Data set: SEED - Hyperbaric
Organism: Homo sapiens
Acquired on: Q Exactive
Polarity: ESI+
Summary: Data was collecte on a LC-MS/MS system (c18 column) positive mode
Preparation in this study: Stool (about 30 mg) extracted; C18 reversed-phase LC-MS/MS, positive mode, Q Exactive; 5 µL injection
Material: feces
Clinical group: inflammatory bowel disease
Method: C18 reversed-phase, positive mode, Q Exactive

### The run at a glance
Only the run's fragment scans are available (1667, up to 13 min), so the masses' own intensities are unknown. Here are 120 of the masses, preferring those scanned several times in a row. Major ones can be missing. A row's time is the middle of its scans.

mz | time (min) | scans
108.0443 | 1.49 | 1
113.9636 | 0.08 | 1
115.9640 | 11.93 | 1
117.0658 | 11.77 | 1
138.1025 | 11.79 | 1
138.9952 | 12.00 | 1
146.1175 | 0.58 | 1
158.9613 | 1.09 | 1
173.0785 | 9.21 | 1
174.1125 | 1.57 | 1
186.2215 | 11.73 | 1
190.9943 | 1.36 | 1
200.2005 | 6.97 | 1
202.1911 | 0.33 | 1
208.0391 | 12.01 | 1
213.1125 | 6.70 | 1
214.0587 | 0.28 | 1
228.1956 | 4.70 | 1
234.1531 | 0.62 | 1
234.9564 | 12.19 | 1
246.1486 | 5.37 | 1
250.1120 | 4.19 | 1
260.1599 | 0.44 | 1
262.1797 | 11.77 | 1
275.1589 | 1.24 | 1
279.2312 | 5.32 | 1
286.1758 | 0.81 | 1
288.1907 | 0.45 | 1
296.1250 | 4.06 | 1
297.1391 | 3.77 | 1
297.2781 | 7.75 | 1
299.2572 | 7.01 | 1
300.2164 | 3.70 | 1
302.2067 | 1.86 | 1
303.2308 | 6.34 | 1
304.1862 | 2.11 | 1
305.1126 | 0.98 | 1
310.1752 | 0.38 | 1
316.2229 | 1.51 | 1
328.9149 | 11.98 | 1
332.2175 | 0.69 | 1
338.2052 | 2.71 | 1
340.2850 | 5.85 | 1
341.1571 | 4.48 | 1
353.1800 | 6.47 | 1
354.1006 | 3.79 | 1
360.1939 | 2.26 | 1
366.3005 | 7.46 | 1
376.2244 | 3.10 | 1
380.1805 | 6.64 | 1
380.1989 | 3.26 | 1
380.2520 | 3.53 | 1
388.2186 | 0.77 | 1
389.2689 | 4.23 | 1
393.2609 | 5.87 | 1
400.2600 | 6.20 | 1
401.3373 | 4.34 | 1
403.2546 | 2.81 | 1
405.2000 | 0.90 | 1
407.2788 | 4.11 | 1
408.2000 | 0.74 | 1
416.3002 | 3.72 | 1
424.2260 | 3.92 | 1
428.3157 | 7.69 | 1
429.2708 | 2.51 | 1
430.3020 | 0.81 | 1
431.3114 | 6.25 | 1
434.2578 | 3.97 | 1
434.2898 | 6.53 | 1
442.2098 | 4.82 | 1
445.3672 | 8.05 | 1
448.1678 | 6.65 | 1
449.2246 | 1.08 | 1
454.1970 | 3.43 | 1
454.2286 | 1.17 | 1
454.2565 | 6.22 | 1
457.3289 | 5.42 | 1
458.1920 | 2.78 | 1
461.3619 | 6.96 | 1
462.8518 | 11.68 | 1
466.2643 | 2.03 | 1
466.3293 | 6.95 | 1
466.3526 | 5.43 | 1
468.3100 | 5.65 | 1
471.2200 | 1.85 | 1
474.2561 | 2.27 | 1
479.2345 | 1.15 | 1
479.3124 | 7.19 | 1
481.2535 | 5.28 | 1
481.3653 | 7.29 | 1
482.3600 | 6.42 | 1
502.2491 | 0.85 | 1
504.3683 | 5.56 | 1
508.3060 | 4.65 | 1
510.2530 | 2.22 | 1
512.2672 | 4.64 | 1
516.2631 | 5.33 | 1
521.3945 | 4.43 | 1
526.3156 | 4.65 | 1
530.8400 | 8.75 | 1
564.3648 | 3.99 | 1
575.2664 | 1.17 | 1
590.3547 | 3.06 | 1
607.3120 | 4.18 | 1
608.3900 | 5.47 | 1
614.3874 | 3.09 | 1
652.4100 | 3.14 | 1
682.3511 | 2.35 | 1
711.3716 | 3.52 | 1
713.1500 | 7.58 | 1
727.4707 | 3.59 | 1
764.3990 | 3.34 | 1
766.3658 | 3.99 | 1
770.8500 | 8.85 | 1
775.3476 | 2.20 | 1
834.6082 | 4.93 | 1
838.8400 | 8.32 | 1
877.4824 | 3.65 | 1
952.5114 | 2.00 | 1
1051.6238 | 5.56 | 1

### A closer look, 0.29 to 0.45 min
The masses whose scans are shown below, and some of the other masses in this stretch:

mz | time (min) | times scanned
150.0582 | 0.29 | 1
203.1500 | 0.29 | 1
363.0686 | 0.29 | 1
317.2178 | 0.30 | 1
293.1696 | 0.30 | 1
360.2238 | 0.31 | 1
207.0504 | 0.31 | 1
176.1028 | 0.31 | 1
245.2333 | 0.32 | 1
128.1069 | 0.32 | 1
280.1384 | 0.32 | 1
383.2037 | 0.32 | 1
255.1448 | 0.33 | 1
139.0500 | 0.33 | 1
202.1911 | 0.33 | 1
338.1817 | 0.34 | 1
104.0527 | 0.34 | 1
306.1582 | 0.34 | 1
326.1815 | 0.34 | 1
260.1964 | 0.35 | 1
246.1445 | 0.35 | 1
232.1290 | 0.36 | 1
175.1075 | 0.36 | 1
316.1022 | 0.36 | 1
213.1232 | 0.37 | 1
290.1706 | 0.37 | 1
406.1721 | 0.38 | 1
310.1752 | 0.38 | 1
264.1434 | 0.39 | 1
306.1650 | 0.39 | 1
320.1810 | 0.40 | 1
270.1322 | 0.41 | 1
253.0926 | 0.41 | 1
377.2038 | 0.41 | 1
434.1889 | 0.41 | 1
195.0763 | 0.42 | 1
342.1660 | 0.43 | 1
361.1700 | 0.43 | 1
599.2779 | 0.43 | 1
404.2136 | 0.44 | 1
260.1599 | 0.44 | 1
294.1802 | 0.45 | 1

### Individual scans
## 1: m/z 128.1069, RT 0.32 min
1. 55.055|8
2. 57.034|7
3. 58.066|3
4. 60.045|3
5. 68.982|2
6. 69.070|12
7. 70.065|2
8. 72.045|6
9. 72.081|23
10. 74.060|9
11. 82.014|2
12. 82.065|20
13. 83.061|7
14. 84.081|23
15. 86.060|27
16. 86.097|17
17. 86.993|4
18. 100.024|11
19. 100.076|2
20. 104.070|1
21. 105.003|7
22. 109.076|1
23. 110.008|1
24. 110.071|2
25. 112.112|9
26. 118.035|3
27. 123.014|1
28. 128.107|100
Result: The ion is C7H14NO+.

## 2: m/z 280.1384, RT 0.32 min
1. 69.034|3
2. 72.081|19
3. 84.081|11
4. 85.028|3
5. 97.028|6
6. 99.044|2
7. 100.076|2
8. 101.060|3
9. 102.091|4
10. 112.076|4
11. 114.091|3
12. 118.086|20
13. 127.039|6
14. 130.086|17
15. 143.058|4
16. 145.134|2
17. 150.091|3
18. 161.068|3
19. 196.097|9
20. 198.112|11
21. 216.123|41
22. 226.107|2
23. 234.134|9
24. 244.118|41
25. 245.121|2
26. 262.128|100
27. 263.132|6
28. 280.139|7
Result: Fragment formulas: 262.128 C11H20NO6+, 244.118 C11H18NO5+, 216.123 C10H18NO4+, 118.086 C5H12NO2+. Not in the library, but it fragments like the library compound (CC(C)(C)C(N)C(=O)OCC(=O)C(O)C(O)C(O)CO) offset by -14.0157 = -CH2. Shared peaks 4, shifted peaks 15. That gives C11H21NO7 ([M+H]+). The scaffold is a hypothesis.

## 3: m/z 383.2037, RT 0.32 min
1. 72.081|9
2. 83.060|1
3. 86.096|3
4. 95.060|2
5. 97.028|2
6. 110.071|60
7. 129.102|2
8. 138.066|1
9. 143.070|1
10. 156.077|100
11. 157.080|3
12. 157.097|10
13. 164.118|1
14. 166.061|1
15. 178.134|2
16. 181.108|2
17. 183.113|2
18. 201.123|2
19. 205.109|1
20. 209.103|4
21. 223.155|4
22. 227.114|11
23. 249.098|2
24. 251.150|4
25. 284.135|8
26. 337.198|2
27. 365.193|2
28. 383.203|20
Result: Fragments: 284.135 C11H18N5O4+, 227.114 C9H15N4O3+, 157.097 C7H13N2O2+, 156.077 C6H10N3O2+, 110.071 C5H8N3+, 72.081 C4H10N+. Ion formula probably C16H27N6O5+.

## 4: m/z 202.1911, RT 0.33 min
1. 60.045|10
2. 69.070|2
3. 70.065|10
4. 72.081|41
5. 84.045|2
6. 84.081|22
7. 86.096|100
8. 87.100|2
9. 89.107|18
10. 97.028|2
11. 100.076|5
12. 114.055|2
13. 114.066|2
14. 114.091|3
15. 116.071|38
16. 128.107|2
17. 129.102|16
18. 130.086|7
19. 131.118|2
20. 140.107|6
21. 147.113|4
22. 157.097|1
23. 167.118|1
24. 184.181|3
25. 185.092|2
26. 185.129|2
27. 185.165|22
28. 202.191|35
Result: Assigned ions: 185.165 C10H21N2O+, 86.096 C5H12N+, 72.081 C4H10N+. C10H24N3O+; most likely C10H23N3O as [M+H]+. No structure assigned.

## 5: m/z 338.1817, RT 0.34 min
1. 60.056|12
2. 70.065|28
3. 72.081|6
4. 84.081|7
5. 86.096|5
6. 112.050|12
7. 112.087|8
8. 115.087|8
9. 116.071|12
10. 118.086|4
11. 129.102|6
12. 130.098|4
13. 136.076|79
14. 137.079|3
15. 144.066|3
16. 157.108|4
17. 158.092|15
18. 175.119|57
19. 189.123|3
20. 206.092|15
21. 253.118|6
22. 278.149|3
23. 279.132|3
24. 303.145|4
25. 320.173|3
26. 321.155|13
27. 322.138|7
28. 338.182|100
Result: Precursor loses NH3 to 321.155. Likely Kyotorphin, N=C(N)NCCCC(NC(=O)C(N)Cc1ccc(O)cc1)C(=O)O or a close isomer (C15H23N5O4, [M+H]+). Class: Carboxylic acids and derivatives.

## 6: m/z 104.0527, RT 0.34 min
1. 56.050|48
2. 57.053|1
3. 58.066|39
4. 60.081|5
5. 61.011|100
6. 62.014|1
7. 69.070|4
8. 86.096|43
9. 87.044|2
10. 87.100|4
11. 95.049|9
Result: The ion is C4H10NS+. May be an in-source fragment.

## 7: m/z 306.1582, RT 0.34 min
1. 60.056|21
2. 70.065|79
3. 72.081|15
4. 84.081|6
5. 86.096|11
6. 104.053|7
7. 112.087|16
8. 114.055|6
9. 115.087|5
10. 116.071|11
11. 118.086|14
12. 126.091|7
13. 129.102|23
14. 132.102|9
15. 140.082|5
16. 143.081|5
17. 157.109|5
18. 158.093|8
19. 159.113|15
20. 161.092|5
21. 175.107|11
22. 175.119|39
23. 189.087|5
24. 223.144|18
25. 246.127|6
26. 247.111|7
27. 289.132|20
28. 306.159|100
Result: Precursor loses NH3 to 289.132. C11H24N5O3S+; most likely C11H23N5O3S as [M+H]+. No structure assigned. Class: Carboxylic acids and derivatives.
Ranked candidates for C11H23N5O3S [M+H]+: Arginylmethionine, CSCCC(NC(=O)C(N)CCCNC(=N)N)C(=O)O, p=0.41; methionylarginine, CSCCC(N)C(=O)NC(CCCNC(=N)N)C(=O)O, p=0.05; other, p=0.54

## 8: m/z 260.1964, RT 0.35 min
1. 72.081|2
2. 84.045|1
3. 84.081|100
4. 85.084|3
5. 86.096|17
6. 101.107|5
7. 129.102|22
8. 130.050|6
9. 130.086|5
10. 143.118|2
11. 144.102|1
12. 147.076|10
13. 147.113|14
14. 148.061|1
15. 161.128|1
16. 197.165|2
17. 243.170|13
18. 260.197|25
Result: The ion is C12H26N3O3+. Class: Carboxylic acids and derivatives.

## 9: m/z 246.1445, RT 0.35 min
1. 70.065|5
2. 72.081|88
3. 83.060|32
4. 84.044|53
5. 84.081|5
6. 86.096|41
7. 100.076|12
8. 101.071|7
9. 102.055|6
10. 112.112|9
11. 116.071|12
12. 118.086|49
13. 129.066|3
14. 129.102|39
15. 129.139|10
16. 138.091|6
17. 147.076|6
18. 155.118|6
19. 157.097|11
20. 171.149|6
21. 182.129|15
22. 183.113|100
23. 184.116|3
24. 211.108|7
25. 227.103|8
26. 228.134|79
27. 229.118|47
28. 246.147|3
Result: The ion is C10H20N3O4+. Class: Carboxylic acids and derivatives.

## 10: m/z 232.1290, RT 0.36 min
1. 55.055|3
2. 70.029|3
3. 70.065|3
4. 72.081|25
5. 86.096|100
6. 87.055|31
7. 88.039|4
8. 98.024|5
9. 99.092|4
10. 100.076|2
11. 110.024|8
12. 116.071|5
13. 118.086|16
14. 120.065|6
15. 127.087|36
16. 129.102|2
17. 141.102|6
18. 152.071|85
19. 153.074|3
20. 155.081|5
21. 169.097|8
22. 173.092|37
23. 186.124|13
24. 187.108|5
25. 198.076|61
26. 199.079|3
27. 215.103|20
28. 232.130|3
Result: C9H18N3O4+; most likely C9H17N3O4 as [M+H]+. No structure assigned. Class: Carboxylic acids and derivatives.
Ranked candidates for C9H17N3O4 [M+H]+: Asn-Val, CC(C)C(NC(=O)C(N)CC(N)=O)C(=O)O, p=0.32; other, p=0.68

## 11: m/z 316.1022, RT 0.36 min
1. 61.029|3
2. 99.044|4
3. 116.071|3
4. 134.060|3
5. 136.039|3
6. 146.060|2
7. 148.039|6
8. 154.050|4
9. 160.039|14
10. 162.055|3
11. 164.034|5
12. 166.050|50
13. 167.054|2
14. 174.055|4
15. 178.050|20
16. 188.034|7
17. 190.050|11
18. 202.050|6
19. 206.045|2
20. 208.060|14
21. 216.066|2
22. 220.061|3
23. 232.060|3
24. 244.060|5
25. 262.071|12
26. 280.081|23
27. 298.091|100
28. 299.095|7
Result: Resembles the [M+H]+ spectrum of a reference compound (O=C(O)c1ccc(O)c(NCC(O)C(O)C(O)CO)c1, m/z 288.1078); the precursor differs by +CO. (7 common, 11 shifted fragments) So [M+H]+ of C13H17NO8. The scaffold is a hypothesis.

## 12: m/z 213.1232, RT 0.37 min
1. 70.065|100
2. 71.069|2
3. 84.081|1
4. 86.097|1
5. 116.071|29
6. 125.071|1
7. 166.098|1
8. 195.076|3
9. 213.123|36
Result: Fragment formulas: 116.071 C5H10NO2+, 70.065 C4H8N+. The ion is C10H17N2O3+. Class: Carboxylic acids and derivatives. May be an in-source fragment.

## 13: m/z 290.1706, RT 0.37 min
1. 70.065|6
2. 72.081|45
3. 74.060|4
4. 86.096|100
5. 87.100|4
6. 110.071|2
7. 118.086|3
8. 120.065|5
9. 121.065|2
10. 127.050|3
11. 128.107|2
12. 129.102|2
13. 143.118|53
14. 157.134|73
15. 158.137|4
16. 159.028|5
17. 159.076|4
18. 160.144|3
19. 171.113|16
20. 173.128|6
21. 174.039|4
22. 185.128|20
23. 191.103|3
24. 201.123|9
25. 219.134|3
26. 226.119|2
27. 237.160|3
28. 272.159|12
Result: C12H24N3O5+; most likely C12H23N3O5 as [M+H]+. No structure assigned.
Ranked candidates for C12H23N3O5 [M+H]+: Leu-Ala-Ser, CC(C)CC(N)C(=O)NC(C)C(=O)NC(CO)C(=O)O, p=0.15; other, p=0.85

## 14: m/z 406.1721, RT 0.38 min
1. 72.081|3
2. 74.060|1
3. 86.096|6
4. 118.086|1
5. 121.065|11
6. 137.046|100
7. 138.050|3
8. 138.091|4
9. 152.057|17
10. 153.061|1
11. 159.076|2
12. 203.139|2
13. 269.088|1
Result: Tentative formulas, best first: C18H24N5O6+, score 0.52. The first would be C18H23N5O6 as [M+H]+. If C18H24N5O6+: assigned product ions: 152.057 C5H6N5O+, 138.091 C8H12NO+, 137.046 C5H5N4O+, 121.065 C8H9O+, 86.096 C5H12N+.

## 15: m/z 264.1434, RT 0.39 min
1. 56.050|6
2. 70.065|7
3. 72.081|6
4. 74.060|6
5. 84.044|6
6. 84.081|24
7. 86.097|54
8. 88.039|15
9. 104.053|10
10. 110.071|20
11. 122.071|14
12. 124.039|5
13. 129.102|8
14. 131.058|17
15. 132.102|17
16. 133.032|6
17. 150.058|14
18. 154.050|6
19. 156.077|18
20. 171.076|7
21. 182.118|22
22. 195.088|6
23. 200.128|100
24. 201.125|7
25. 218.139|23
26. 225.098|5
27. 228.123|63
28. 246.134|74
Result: C11H22NO6+; most likely C11H21NO6 as [M+H]+. No structure assigned. Class: Carboxylic acids and derivatives.
Ranked candidates for C11H21NO6 [M+H]+: CC(C)CC(NCC(=O)C(O)C(O)CO)C(=O)O, p=0.42; CC(C)CC(NCC1(O)OCC(O)C1O)C(=O)O (in silico), p=0.06; CCC(C)C(NCC(=O)C(O)C(O)CO)C(=O)O, p=0.04; other, p=0.48

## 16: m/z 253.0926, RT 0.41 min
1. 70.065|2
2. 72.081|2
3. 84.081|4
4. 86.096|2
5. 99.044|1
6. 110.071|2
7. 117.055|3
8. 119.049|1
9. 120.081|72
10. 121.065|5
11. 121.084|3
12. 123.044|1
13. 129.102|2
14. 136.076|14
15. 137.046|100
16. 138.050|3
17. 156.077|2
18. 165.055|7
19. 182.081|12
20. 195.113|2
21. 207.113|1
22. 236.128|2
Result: Assigned ions: 182.081 C9H12NO3+, 137.046 C5H5N4O+, 136.076 C8H10NO+, 120.081 C8H10N+. Likely Deoxyinosine, O=c1[nH]cnc2c1ncn2C1CC(O)C(CO)O1 (C10H12N4O4, [M+H]+). Class: Purine nucleosides.
Ranked candidates for C10H12N4O4 [M+H]+: Deoxyinosine, O=c1[nH]cnc2c1ncn2C1CC(O)C(CO)O1, p=0.75; other, p=0.25

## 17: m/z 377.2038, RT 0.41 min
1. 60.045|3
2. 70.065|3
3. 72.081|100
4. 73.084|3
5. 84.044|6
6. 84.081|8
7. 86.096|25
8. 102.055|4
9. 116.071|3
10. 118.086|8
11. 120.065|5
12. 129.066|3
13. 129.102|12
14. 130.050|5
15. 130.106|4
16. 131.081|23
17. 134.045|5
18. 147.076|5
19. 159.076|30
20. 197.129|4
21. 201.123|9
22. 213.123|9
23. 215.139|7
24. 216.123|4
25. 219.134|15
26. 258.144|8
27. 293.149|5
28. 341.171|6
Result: C15H29N4O7+; most likely C15H28N4O7 as [M+H]+. No structure assigned.
Ranked candidates for C15H28N4O7 [M+H]+: CC(NC(=O)C(N)CO)C(=O)NC(C(=O)NC(C(=O)O)C(C)O)C(C)C (in silico), p=0.15; other, p=0.85

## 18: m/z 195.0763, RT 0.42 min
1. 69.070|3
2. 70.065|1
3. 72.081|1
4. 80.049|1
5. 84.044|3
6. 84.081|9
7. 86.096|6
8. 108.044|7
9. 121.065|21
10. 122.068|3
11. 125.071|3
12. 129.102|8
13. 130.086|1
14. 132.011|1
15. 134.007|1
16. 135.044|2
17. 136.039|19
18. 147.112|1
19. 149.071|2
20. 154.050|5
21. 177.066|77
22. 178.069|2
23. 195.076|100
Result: C9H11N2O3+; most likely C9H10N2O3 as [M+H]+. No structure assigned.
Ranked candidates for C9H10N2O3 [M+H]+: 5-acetamido-2-aminobenzoic acid, CC(=O)Nc1ccc(N)c(C(=O)O)c1, p=0.06; N-(4-imino-5-methyl-3,6-dioxocyclohexen-1-yl)acetamide, CC(=O)NC1=CC(=O)C(=N)C(C)C1=O, p=0.04; other, p=0.90

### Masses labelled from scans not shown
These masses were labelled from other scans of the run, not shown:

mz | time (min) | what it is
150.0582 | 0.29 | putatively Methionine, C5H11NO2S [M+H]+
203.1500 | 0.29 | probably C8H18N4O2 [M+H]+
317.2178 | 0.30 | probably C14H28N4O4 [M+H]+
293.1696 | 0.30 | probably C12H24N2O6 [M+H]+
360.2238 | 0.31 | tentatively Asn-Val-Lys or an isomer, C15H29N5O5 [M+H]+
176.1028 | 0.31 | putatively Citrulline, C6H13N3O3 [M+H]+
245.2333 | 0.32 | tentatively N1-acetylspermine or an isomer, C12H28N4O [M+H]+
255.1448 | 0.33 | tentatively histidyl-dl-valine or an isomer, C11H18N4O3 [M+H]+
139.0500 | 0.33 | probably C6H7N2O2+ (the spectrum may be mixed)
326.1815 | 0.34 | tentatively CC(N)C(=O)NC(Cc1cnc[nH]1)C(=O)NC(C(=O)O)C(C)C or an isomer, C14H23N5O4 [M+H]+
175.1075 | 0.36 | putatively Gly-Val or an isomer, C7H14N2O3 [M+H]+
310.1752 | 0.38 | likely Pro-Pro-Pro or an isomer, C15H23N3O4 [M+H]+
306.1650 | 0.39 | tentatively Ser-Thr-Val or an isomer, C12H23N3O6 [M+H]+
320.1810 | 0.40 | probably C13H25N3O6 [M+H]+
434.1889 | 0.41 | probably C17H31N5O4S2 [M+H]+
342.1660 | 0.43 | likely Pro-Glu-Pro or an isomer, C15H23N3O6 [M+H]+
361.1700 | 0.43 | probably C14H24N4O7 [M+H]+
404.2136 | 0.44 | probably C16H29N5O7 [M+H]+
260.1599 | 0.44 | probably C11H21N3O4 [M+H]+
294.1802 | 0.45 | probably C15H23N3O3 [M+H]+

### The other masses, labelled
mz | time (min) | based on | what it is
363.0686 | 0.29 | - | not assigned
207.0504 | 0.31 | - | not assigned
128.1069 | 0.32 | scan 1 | C7H14NO+
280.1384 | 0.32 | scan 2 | probably C11H21NO7 [M+H]+
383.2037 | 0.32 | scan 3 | tentatively C16H27N6O5+
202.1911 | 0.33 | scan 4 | probably C10H23N3O [M+H]+
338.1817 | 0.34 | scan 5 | likely Kyotorphin or an isomer, C15H23N5O4 [M+H]+
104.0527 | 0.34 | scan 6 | C4H10NS+
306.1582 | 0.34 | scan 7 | probably C11H23N5O3S [M+H]+
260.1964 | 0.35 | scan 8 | C12H26N3O3+
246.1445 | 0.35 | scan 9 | C10H20N3O4+
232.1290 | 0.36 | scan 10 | probably C9H17N3O4 [M+H]+
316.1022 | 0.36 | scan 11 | probably C13H17NO8 [M+H]+
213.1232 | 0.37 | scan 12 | C10H17N2O3+
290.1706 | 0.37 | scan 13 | probably C12H23N3O5 [M+H]+
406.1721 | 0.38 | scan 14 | not assigned
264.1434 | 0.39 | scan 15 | probably C11H21NO6 [M+H]+
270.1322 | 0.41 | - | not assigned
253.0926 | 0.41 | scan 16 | likely Deoxyinosine, C10H12N4O4 [M+H]+
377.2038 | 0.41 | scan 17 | probably C15H28N4O7 [M+H]+
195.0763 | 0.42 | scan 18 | probably C9H10N2O3 [M+H]+
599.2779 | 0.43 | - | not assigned